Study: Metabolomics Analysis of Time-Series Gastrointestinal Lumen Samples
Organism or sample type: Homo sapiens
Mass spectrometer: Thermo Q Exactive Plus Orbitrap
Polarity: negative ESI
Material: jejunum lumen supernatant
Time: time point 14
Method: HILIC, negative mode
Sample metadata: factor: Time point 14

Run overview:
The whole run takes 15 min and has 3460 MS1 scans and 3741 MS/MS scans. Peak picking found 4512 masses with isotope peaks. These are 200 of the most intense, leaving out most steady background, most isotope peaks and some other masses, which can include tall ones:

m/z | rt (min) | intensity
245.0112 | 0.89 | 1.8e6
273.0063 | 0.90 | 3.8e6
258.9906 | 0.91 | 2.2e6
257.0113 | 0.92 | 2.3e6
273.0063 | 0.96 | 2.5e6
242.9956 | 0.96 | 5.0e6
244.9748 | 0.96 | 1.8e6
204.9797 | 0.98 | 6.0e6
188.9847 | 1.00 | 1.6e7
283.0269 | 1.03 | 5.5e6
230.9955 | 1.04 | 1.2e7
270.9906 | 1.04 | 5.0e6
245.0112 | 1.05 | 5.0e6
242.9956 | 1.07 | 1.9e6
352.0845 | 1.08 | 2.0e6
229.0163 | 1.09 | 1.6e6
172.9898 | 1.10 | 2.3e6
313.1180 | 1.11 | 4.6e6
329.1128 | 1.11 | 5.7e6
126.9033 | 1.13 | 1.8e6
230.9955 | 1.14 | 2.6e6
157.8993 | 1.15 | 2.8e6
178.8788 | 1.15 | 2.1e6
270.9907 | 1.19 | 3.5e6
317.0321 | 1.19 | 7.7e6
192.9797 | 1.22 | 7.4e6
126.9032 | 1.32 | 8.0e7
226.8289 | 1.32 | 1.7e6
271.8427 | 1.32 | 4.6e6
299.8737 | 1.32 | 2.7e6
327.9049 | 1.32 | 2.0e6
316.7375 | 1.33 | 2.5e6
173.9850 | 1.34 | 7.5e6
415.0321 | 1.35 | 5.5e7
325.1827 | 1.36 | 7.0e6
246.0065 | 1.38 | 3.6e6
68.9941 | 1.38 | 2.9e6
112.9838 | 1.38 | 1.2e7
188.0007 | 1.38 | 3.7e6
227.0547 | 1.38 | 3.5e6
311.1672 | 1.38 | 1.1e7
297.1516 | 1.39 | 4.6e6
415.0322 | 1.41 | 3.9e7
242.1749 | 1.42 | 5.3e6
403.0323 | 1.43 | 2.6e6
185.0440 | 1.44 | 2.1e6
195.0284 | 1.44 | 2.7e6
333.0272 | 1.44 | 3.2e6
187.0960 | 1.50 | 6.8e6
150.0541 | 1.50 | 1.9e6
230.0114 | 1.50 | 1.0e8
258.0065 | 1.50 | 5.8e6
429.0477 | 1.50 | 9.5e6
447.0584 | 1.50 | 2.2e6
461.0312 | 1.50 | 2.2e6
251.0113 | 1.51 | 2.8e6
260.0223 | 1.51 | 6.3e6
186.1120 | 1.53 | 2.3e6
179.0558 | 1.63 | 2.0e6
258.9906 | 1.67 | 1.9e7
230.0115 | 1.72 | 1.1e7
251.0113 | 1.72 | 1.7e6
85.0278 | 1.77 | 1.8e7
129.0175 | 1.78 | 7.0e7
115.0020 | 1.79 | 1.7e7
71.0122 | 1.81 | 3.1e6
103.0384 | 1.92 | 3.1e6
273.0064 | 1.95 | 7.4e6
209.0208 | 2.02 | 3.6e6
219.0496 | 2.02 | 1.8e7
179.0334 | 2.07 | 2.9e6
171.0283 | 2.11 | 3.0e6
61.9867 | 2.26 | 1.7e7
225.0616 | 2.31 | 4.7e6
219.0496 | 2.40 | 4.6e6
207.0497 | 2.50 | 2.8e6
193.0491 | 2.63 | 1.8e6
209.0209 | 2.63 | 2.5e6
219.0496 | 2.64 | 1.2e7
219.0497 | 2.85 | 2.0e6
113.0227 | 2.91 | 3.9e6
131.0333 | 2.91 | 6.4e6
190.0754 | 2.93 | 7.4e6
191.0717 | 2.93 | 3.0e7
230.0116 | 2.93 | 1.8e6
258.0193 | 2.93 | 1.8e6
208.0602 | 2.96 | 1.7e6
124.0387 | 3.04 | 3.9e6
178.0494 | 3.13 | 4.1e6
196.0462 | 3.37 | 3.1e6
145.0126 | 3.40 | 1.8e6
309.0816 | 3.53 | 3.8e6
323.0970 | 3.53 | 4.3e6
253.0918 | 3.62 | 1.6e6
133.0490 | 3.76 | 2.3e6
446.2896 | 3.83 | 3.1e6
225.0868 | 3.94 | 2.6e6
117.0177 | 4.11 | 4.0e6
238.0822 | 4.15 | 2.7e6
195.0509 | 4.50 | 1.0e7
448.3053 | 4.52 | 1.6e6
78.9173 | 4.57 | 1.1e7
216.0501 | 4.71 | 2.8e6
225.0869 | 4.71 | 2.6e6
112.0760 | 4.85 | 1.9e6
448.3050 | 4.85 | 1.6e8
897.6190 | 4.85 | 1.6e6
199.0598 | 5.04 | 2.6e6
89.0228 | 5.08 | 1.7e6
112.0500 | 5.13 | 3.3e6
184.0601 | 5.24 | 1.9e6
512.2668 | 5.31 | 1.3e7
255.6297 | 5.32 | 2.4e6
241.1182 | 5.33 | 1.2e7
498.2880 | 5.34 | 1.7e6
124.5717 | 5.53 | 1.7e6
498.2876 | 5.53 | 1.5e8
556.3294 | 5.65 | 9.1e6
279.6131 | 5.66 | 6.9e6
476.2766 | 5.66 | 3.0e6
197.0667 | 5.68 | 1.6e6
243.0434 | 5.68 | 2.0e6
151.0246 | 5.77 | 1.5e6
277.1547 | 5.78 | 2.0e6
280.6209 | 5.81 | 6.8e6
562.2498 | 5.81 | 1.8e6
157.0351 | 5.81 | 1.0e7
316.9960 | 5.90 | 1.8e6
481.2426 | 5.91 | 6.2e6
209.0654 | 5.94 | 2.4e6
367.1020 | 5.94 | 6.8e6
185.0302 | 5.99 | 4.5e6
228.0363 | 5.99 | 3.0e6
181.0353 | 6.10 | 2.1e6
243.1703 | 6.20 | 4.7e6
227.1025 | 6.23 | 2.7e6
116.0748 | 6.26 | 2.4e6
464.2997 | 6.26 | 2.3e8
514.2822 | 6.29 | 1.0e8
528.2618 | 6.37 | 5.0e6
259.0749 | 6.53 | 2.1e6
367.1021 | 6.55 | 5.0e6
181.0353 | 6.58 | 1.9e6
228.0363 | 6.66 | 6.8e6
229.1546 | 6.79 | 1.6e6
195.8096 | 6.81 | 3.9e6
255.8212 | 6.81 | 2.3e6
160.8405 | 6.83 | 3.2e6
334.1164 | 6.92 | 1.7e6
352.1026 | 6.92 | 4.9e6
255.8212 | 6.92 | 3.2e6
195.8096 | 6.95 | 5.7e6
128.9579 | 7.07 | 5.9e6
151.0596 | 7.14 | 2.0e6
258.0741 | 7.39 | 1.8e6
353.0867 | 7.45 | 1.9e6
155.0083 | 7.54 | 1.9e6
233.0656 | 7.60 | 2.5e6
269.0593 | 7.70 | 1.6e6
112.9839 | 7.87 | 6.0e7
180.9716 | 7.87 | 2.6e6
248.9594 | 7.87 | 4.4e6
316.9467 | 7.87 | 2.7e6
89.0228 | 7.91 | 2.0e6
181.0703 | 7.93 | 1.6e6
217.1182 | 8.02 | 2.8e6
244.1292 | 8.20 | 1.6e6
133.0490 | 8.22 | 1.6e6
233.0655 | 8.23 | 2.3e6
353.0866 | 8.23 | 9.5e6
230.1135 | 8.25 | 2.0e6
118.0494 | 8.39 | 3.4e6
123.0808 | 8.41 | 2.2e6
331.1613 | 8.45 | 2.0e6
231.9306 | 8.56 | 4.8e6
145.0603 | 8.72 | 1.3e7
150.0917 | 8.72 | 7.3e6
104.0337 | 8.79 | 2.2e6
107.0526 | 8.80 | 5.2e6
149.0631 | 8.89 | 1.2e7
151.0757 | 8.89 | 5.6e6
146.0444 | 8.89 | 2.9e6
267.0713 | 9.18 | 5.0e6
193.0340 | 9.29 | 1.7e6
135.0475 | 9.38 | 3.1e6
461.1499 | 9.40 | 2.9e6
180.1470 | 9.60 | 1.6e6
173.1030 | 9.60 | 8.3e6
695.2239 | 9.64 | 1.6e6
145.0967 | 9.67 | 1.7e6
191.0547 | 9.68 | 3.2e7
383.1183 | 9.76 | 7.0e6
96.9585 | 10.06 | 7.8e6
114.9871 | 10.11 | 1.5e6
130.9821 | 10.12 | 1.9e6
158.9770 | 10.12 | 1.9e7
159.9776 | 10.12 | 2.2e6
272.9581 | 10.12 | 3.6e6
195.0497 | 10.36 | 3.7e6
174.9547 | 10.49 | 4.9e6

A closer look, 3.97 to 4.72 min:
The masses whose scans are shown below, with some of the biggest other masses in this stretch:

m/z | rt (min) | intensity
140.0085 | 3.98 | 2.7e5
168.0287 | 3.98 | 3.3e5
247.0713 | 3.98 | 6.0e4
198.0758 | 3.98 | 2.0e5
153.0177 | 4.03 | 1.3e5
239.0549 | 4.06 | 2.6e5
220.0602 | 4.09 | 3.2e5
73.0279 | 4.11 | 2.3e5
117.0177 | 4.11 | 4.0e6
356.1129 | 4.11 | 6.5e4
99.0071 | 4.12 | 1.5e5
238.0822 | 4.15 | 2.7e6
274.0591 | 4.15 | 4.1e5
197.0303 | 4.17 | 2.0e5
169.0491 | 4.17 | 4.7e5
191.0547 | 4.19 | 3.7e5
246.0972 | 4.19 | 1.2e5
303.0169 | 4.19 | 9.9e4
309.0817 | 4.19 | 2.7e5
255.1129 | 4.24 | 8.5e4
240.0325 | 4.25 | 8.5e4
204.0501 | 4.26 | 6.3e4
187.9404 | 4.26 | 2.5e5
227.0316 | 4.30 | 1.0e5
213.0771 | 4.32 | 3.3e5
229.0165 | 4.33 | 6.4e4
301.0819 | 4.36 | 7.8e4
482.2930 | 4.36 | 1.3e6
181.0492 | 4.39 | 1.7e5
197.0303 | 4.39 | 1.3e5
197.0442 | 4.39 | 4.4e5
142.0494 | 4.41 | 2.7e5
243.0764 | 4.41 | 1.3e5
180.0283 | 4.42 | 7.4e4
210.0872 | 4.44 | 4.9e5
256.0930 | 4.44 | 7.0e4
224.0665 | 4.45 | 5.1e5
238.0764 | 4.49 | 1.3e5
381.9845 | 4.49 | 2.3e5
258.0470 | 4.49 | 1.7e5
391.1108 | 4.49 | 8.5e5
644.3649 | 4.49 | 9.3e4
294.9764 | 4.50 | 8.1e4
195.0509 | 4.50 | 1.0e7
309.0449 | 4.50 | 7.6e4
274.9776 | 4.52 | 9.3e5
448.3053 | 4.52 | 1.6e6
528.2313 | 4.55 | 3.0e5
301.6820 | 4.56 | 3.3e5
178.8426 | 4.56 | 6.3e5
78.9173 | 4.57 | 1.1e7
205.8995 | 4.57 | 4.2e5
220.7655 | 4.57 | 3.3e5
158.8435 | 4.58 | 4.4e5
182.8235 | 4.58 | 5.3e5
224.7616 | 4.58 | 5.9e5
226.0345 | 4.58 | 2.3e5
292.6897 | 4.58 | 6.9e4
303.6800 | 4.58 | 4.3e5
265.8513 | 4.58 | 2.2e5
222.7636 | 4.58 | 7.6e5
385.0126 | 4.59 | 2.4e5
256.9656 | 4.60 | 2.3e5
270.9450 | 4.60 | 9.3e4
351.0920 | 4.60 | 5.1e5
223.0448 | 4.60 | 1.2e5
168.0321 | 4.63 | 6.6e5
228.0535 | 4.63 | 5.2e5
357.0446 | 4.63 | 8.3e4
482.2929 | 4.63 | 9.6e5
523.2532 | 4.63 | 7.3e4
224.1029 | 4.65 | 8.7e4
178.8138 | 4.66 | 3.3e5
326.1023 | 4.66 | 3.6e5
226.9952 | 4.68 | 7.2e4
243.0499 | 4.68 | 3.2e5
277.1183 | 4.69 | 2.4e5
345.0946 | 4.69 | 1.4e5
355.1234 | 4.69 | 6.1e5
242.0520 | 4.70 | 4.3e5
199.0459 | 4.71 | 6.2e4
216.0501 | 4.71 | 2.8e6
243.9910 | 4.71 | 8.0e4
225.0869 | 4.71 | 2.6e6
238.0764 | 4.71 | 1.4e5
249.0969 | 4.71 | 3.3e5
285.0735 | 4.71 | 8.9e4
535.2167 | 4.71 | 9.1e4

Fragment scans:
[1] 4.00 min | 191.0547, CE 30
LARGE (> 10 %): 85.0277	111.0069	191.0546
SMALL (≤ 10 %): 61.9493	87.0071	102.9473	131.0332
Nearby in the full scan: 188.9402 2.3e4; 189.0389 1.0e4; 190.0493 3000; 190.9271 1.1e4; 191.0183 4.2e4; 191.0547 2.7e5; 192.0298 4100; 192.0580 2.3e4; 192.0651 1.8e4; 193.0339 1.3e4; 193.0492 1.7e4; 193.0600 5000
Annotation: Mass differences fit C2H4O2 to 131.0332. Tentative composition C7H11O6-.

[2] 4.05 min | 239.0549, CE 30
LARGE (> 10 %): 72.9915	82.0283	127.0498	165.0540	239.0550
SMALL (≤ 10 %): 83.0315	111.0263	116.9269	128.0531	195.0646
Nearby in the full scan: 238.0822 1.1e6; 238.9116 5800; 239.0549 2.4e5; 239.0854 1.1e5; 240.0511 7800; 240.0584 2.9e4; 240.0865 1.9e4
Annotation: Mass differences fit CO2 to 195.0646, C2H2O3 to 165.0540. Assigned product ions: 195.0646 C10H11O4-, 165.0540 C9H9O3-, 72.9915 C2HO3-. Tentative composition C11H11O6-.

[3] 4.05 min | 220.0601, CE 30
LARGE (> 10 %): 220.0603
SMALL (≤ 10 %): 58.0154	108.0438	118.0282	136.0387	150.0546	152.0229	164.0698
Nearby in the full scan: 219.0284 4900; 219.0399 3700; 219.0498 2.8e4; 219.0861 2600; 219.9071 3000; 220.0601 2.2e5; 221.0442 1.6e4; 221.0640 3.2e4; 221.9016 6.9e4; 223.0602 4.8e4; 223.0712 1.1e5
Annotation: Fragment formulas: 150.0546 C8H8NO2-, 108.0438 C6H6NO-. Likely formula C11H11NO4 ([M-H]-, ion C11H10NO4-).

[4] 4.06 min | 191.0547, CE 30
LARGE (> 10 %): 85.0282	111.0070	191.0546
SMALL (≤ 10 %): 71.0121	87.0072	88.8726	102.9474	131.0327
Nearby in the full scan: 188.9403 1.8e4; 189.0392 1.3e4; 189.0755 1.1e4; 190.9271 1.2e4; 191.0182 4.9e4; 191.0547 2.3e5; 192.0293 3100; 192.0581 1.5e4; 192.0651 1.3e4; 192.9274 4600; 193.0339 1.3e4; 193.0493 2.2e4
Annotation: Mass differences fit C2H4O2 to 131.0327. Tentative composition C7H11O6-.

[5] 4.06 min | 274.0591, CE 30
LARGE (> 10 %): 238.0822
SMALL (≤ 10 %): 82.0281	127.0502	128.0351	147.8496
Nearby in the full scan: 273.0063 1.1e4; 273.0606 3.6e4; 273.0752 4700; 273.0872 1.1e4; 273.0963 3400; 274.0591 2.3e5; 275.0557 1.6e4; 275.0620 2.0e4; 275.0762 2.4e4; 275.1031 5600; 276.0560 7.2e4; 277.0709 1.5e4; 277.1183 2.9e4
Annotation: Mass differences fit HCl to 238.0822. Fragments: 238.0822 C10H12N3O4-, 127.0502 C5H7N2O2-, 82.0281 C4H4NO-. [M+Cl]- of C10H13N3O4; a weak lead is N-(2,6-dioxopiperidin-3-yl)-5-oxopyrrolidine-2-carboxamide, O=C1CCC(NC(=O)C2CCC(=O)N2)C(=O)N1 or something close to it. Class: Carboxylic acids and derivatives.

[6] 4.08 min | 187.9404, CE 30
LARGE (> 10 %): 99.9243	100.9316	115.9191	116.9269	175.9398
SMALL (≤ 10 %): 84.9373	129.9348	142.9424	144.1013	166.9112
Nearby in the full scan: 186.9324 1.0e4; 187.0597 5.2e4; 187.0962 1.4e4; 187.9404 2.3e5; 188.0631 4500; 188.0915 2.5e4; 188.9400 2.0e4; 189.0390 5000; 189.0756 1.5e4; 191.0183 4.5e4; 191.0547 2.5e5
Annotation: Likely inorganic or metal-containing ion.

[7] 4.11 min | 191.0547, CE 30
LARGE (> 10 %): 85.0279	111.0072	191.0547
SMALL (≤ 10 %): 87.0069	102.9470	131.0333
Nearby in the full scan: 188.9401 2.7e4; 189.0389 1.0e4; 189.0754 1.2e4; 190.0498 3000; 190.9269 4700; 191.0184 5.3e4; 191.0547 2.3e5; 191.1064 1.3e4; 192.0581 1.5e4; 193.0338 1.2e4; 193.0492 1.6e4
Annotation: Mass differences fit C2H4O2 to 131.0333. Tentative composition C7H11O6-.

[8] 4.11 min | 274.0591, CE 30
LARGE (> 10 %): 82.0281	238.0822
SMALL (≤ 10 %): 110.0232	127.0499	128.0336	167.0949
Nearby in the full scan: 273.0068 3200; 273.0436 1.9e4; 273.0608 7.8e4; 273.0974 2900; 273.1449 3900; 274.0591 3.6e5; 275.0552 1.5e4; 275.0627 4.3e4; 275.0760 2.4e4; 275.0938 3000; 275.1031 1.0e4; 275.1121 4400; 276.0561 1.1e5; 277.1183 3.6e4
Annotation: Mass differences fit HCl to 238.0822. [M+Cl]- of C10H13N3O4; a weak lead is N-(2,6-dioxopiperidin-3-yl)-5-oxopyrrolidine-2-carboxamide, O=C1CCC(NC(=O)C2CCC(=O)N2)C(=O)N1 or something close to it. Class: Carboxylic acids and derivatives.

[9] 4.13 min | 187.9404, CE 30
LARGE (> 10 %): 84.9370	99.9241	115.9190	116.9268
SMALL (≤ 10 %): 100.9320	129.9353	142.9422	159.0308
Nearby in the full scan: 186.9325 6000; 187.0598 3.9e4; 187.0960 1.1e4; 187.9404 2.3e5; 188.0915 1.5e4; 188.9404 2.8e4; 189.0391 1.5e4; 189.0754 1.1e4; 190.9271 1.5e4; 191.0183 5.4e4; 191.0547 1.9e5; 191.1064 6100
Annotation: Likely inorganic or metal-containing ion.

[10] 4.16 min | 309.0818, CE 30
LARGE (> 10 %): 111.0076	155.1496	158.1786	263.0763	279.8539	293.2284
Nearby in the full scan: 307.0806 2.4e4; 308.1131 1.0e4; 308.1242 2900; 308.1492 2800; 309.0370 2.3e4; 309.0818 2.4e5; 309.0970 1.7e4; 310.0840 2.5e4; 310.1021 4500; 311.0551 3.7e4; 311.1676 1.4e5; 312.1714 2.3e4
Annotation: Mass differences fit CH2O2 to 263.0763. Formula candidates: C11H17O10-, score 0.57. If C11H17O10-: peaks explained: 263.0763 C10H15O8-, 111.0076 C5H3O3-. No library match.

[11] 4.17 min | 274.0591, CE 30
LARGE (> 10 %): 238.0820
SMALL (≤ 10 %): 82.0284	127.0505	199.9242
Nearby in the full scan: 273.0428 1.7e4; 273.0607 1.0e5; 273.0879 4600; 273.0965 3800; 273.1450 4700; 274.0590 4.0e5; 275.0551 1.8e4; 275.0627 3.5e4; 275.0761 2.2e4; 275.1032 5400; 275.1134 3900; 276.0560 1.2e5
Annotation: Mass differences fit HCl to 238.0820. [M+Cl]- of C10H13N3O4; a weak lead is N-(2,6-dioxopiperidin-3-yl)-5-oxopyrrolidine-2-carboxamide, O=C1CCC(NC(=O)C2CCC(=O)N2)C(=O)N1 or something close to it. Class: Carboxylic acids and derivatives.

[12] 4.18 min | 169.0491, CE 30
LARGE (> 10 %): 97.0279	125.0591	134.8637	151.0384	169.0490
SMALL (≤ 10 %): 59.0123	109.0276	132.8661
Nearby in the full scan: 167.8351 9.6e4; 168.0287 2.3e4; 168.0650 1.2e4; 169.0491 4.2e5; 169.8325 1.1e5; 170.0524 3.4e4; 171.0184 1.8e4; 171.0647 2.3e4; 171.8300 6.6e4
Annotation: Likely formula C8H10O4 ([M-H]-, ion C8H9O4-).
Structure candidates for C8H10O4 [M-H]-, most likely first: 27% cyclohex-4-ene-1,2-dicarboxylic acid, O=C(O)C1CC=CCC1C(=O)O | 4% Ficifuranone B, CC1=C(CCC(=O)O)COC1=O | 69% other

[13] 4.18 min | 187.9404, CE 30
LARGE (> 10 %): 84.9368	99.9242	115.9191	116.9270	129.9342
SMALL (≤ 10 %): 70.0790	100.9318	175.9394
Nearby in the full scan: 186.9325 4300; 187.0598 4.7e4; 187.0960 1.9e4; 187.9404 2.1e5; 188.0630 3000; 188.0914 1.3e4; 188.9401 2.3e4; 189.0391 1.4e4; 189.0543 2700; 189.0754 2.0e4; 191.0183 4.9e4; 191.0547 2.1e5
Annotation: Likely inorganic or metal-containing ion.

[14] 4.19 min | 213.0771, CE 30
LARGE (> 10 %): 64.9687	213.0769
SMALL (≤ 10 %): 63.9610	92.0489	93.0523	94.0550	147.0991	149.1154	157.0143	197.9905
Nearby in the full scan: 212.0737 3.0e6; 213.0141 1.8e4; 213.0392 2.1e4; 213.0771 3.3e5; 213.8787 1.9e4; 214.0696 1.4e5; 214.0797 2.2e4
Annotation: Mass differences fit C4H8 to 157.0143. By mass alone: 92.0489 C6H6N-. No formula scored well. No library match.

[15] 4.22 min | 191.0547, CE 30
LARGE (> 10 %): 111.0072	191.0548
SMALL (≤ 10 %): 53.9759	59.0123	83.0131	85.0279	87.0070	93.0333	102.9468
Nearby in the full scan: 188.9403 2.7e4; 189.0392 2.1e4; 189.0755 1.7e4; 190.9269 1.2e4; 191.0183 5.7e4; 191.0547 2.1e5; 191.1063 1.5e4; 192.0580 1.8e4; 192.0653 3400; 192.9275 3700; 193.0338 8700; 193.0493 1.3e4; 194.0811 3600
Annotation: Mass differences fit C5H8O4 to 59.0123. Ion formula C7H11O6-; adduct and structure open. A better scan would help confirm this.

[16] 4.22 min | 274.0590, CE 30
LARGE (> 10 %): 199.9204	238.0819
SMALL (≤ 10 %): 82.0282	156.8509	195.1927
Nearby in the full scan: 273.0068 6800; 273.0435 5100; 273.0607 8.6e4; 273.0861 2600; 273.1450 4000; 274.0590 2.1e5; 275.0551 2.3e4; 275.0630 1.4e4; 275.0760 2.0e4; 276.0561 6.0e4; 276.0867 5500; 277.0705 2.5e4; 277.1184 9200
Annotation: Mass differences fit HCl to 238.0819. [M+Cl]- of C10H13N3O4; a weak lead is N-(2,6-dioxopiperidin-3-yl)-5-oxopyrrolidine-2-carboxamide, O=C1CCC(NC(=O)C2CCC(=O)N2)C(=O)N1 or something close to it. Class: Carboxylic acids and derivatives. A better scan would help confirm this.

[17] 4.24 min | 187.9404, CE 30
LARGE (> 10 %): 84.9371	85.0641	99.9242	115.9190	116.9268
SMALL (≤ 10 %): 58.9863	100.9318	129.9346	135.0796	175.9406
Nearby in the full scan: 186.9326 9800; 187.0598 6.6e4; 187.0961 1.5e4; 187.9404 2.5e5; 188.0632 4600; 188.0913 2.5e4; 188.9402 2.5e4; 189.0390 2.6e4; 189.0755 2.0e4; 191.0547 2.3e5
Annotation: Likely inorganic or metal-containing ion.

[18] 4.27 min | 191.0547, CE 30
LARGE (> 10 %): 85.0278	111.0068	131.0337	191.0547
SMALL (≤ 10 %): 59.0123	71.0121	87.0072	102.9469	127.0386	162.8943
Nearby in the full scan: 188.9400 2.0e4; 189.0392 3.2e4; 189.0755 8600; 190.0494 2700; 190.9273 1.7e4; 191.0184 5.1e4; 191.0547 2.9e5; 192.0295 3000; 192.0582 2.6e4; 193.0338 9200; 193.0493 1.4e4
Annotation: Mass differences fit C2H4O2 to 131.0337, C5H8O4 to 59.0123. Ion formula C7H11O6-; adduct and structure open. A better scan would help confirm this.

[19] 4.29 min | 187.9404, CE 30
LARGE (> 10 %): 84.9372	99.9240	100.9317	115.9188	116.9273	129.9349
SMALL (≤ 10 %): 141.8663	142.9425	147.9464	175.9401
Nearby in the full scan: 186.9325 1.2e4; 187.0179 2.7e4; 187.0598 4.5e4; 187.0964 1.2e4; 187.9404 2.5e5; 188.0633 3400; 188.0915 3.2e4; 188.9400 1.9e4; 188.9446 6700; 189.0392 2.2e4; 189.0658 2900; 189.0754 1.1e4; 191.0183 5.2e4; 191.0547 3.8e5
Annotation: Likely inorganic or metal-containing ion.

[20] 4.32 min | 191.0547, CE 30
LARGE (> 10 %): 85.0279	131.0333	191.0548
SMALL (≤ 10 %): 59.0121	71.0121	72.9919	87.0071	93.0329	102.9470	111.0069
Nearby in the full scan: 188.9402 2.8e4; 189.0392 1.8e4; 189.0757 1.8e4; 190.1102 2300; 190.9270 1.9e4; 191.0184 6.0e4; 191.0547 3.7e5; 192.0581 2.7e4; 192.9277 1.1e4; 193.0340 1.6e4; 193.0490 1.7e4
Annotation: Mass differences fit C2H4O2 to 131.0333, C5H8O4 to 59.0121. Ion formula C7H11O6-; adduct and structure open. A better scan would help confirm this.

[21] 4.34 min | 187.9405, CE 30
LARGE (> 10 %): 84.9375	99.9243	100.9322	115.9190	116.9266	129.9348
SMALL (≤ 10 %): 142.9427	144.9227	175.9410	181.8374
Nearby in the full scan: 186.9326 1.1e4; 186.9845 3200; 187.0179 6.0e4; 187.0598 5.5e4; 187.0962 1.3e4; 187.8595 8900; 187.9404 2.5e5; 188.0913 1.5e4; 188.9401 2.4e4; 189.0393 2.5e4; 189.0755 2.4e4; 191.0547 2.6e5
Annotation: Likely inorganic or metal-containing ion.

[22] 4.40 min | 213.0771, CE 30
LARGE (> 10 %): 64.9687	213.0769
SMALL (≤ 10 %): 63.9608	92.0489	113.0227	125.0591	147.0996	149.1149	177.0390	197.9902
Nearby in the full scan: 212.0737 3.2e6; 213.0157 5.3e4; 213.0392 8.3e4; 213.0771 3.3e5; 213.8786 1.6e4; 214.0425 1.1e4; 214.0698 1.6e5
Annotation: By mass alone: 113.0227 C5H5O3-, 92.0489 C6H6N-. No formula scored well. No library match.

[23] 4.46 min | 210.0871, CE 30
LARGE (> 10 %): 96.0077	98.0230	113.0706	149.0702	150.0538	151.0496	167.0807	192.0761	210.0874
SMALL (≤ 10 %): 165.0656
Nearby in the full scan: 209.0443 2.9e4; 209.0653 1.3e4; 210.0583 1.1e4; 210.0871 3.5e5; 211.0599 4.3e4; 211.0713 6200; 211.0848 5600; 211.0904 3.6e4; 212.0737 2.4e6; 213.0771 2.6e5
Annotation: Likely formula C9H13N3O3 ([M-H]-, ion C9H12N3O3-). Class: Carboxylic acids and derivatives.
Structure candidates for C9H13N3O3 [M-H]-, most likely first: 12% NC(=O)CC1NC(=O)C2CCCN2C1=O (in silico) | 88% other

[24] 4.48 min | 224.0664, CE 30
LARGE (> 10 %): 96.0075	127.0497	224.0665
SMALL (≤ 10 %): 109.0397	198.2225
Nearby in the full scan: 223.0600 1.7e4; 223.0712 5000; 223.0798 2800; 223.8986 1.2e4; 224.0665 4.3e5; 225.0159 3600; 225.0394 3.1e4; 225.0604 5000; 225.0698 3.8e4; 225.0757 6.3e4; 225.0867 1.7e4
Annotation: Assigned product ions: 127.0497 C5H7N2O2-, 109.0397 C5H5N2O-, 96.0075 C4H2NO2-. Ion formula C9H10N3O4-; adduct and structure open. Class: Carboxylic acids and derivatives.

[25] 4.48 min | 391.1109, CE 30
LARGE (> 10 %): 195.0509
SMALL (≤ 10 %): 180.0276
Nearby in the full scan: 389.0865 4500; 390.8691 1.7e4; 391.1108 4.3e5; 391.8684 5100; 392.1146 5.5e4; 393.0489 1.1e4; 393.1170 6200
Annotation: Tentative composition C14H15N8O6-.

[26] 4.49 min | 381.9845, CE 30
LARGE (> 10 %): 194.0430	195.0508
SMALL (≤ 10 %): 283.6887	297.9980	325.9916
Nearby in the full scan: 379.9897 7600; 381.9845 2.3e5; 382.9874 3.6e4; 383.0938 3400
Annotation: No formula scored well. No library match.

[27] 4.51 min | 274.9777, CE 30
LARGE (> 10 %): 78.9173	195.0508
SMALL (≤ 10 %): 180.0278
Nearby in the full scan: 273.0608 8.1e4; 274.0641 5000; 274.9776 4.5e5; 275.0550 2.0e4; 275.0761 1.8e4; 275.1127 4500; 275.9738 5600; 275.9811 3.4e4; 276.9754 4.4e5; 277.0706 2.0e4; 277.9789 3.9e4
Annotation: Formula candidates: C7H8BrN4O3-, score 0.66. Top candidate: [M-H]- of C7H9BrN4O3. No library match.

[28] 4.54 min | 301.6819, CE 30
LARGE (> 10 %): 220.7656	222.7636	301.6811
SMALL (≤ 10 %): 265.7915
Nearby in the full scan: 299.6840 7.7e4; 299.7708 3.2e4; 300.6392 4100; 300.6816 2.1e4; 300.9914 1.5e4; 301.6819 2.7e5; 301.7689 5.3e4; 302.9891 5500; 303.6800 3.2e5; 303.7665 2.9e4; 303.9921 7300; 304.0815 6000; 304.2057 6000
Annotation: Likely inorganic or metal-containing ion.

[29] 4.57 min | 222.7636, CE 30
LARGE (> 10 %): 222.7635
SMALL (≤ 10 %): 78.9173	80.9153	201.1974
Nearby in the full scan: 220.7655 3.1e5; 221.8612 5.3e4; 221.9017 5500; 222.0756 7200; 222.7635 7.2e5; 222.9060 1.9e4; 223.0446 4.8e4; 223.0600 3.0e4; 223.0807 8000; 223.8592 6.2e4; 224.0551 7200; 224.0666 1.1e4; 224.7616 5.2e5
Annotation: Likely inorganic or metal-containing ion. A better scan would help confirm this.

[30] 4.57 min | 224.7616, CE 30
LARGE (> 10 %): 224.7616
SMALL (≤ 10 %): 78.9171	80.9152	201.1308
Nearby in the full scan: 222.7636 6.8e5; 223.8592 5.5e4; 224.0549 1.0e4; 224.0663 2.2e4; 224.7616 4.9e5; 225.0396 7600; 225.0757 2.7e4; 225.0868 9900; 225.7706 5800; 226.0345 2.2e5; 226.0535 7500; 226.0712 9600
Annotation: Likely inorganic or metal-containing ion.

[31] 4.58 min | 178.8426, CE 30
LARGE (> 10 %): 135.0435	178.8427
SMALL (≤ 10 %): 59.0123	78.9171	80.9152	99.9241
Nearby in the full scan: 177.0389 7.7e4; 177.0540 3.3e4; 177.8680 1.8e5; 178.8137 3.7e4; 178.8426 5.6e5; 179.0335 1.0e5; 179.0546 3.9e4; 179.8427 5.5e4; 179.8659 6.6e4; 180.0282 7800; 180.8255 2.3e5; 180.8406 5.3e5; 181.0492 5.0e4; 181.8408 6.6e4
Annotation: Likely inorganic or metal-containing ion.

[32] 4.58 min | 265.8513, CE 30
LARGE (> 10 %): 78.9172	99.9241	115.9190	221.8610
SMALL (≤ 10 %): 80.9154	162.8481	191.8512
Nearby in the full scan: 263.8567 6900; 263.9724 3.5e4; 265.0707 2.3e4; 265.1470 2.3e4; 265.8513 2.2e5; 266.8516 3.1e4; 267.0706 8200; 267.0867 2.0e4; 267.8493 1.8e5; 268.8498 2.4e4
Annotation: Likely inorganic or metal-containing ion.

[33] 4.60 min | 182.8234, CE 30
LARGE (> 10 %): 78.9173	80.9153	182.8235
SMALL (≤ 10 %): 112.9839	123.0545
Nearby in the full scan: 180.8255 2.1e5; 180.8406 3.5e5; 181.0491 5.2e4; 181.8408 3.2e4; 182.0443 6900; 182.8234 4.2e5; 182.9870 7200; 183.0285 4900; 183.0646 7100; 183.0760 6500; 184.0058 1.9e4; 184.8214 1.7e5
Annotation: Likely inorganic or metal-containing ion.

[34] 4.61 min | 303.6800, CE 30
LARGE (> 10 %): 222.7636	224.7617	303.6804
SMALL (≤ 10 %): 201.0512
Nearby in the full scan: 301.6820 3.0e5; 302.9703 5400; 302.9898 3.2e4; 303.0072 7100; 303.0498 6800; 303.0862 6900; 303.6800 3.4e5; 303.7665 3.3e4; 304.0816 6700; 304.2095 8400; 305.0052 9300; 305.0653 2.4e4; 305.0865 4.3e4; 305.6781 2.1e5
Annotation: Likely inorganic or metal-containing ion. A better scan would help confirm this.

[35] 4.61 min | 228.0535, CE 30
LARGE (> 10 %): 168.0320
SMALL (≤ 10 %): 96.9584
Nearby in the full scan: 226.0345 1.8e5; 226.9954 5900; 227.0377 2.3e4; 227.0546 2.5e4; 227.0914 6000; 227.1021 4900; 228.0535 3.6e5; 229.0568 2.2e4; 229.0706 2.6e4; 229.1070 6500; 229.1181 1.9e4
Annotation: Fragments: 168.0320 C4H10NO4S-, 96.9584 HO4S-. Ion formula C6H14NO6S-; adduct and structure open. Class: Organic sulfuric acids and derivatives.

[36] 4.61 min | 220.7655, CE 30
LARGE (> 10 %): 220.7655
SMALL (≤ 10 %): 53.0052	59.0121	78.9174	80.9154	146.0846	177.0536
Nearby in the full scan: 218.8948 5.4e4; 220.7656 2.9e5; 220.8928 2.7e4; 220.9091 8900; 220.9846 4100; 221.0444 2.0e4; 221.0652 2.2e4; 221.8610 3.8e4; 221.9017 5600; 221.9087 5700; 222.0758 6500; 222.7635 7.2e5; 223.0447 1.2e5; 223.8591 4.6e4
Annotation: Likely inorganic or metal-containing ion. A better scan would help confirm this.

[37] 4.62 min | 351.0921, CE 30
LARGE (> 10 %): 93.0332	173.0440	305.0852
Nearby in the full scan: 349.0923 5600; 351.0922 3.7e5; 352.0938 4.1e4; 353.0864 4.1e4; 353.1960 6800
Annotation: Mass differences fit CH2O2 to 305.0852. Tentative composition C13H19O11-.

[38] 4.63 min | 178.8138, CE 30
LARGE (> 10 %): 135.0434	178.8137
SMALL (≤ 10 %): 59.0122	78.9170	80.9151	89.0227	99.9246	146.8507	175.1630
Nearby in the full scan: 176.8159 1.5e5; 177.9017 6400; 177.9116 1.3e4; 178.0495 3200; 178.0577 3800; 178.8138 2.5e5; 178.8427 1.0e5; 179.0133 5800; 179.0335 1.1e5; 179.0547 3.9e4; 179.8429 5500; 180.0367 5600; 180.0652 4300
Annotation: Likely inorganic or metal-containing ion. The spectrum may be mixed.

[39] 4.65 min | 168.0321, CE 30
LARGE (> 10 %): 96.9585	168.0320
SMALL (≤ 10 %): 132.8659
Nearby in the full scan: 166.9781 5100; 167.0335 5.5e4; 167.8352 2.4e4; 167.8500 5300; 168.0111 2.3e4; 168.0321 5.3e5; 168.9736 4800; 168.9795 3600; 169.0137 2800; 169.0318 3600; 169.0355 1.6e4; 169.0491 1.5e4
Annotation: Comes out with scan 35, which has this ion among its fragments, so it may be a piece formed before the scan. Going by this scan only: Likely formula C4H11NO4S ([M-H]-, ion C4H10NO4S-). Class: Organic sulfuric acids and derivatives. A better scan would help confirm this.

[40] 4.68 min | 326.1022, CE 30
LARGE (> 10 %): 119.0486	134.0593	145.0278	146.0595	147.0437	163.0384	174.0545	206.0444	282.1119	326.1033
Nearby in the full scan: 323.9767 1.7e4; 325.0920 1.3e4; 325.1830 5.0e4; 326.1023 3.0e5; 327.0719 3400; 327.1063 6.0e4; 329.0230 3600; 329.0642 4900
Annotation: Neutral losses: CO2 (carbon dioxide) to 282.1119. Putatively N-Coumaroyltyrosine (C18H17NO5, [M-H]-): O=C(C=Cc1ccc(O)cc1)NC(Cc1ccc(O)cc1)C(=O)O Stereochemistry is not determined. Class: Organic acids and derivatives > Carboxylic acids and derivatives.

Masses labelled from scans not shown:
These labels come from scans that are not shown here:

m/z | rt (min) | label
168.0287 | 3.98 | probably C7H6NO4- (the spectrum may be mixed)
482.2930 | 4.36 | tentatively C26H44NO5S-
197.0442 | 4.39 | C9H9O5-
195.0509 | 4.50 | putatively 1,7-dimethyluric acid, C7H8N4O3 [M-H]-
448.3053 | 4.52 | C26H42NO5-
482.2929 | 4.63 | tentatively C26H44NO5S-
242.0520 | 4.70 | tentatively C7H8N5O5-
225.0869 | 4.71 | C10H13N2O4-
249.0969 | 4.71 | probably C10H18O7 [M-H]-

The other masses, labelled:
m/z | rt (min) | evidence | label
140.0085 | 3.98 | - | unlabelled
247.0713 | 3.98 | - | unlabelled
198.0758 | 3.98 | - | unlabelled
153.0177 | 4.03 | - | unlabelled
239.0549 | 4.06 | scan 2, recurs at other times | tentatively C11H11O6- (perhaps background, or a peak's tail)
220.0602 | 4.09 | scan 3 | probably C11H11NO4 [M-H]-
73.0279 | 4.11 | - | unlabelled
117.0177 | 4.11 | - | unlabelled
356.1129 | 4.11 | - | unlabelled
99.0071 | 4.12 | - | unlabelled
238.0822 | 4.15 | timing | probably [M-H]- of the molecule that gives 274.0591 (C10H13N3O4)
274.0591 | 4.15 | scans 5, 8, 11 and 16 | tentatively N-(2,6-dioxopiperidin-3-yl)-5-oxopyrrolidine-2-carboxamide or an isomer, C10H13N3O4 [M+Cl]-
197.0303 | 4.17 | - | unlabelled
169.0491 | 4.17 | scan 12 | probably C8H10O4 [M-H]-
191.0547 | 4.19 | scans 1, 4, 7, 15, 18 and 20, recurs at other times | tentatively C7H11O6- (perhaps background, or a peak's tail)
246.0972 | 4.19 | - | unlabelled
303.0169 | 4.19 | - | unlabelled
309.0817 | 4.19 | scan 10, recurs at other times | unlabelled (perhaps background, or a peak's tail)
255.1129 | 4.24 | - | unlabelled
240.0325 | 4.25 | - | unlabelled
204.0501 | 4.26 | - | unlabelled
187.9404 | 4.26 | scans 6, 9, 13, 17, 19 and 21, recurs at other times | probably an inorganic or metal-containing ion (perhaps background, or a peak's tail)
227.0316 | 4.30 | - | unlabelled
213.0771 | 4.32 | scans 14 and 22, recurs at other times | unlabelled (perhaps background, or a peak's tail)
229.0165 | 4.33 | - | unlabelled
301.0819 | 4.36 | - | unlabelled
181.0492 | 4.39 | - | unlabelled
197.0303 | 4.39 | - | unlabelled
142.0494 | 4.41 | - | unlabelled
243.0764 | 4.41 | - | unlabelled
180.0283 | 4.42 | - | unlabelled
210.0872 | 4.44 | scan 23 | probably C9H13N3O3 [M-H]-
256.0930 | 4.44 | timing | probably [M+HCOO]- of the molecule that gives 210.0872 (C9H13N3O3)
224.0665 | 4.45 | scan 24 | C9H10N3O4-
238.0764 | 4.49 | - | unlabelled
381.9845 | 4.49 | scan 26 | unlabelled
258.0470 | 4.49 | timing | probably [M+NO3]- of the molecule that gives 195.0509 (putatively 1,7-dimethyluric acid)
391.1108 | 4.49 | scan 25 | tentatively C14H15N8O6-
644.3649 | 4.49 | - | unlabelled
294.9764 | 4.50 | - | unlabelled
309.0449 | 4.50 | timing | probably [M+CF3COO]- of the molecule that gives 195.0509 (putatively 1,7-dimethyluric acid)
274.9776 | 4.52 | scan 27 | unlabelled
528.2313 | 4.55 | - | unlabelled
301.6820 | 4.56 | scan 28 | probably an inorganic or metal-containing ion
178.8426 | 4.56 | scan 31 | probably an inorganic or metal-containing ion
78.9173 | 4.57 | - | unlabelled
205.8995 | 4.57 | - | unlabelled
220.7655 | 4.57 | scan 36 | probably an inorganic or metal-containing ion
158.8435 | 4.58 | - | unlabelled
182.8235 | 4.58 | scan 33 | probably an inorganic or metal-containing ion
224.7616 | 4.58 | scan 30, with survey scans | probably an isotope peak of 222.7636
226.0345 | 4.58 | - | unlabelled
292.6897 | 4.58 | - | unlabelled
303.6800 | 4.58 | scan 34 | probably an inorganic or metal-containing ion
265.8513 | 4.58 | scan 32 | probably an inorganic or metal-containing ion
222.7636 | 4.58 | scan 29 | probably an inorganic or metal-containing ion
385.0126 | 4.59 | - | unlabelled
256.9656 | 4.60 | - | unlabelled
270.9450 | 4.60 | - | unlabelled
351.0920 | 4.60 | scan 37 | tentatively C13H19O11-
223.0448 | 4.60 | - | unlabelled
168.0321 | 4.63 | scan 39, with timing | C4H10NO4S-, probably an in-source fragment of the molecule that gives 228.0535 (C6H14NO6S-)
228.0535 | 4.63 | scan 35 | C6H14NO6S-
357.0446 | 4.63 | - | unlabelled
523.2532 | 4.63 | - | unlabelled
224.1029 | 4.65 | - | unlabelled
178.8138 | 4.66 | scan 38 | probably an inorganic or metal-containing ion
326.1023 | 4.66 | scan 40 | putatively N-Coumaroyltyrosine, C18H17NO5 [M-H]-
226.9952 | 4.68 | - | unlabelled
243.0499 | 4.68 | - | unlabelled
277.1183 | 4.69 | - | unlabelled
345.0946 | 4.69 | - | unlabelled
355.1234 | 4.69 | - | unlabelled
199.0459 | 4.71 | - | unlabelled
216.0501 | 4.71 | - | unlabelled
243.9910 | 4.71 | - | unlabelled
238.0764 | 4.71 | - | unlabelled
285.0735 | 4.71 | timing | probably [M+Cl]- of the molecule that gives 249.0969 (C10H18O7)
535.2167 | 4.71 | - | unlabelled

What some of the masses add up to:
- At 4.15 min, 2 masses probably come from one molecule, tentatively N-(2,6-dioxopiperidin-3-yl)-5-oxopyrrolidine-2-carboxamide or an isomer (C10H13N3O4): 274.0591 [M+Cl]- and 238.0822 [M-H]-.
- At 4.44 min, 2 masses probably come from one molecule, C9H13N3O3: 210.0872 [M-H]- and 256.0930 [M+HCOO]-.
- At 4.50 min, 3 masses probably come from one molecule, putatively 1,7-dimethyluric acid (C7H8N4O3): 195.0509 [M-H]-, 258.0470 [M+NO3]- and 309.0449 [M+CF3COO]-.
- At 4.71 min, 2 masses probably come from one molecule, C10H18O7: 249.0969 [M-H]- and 285.0735 [M+Cl]-.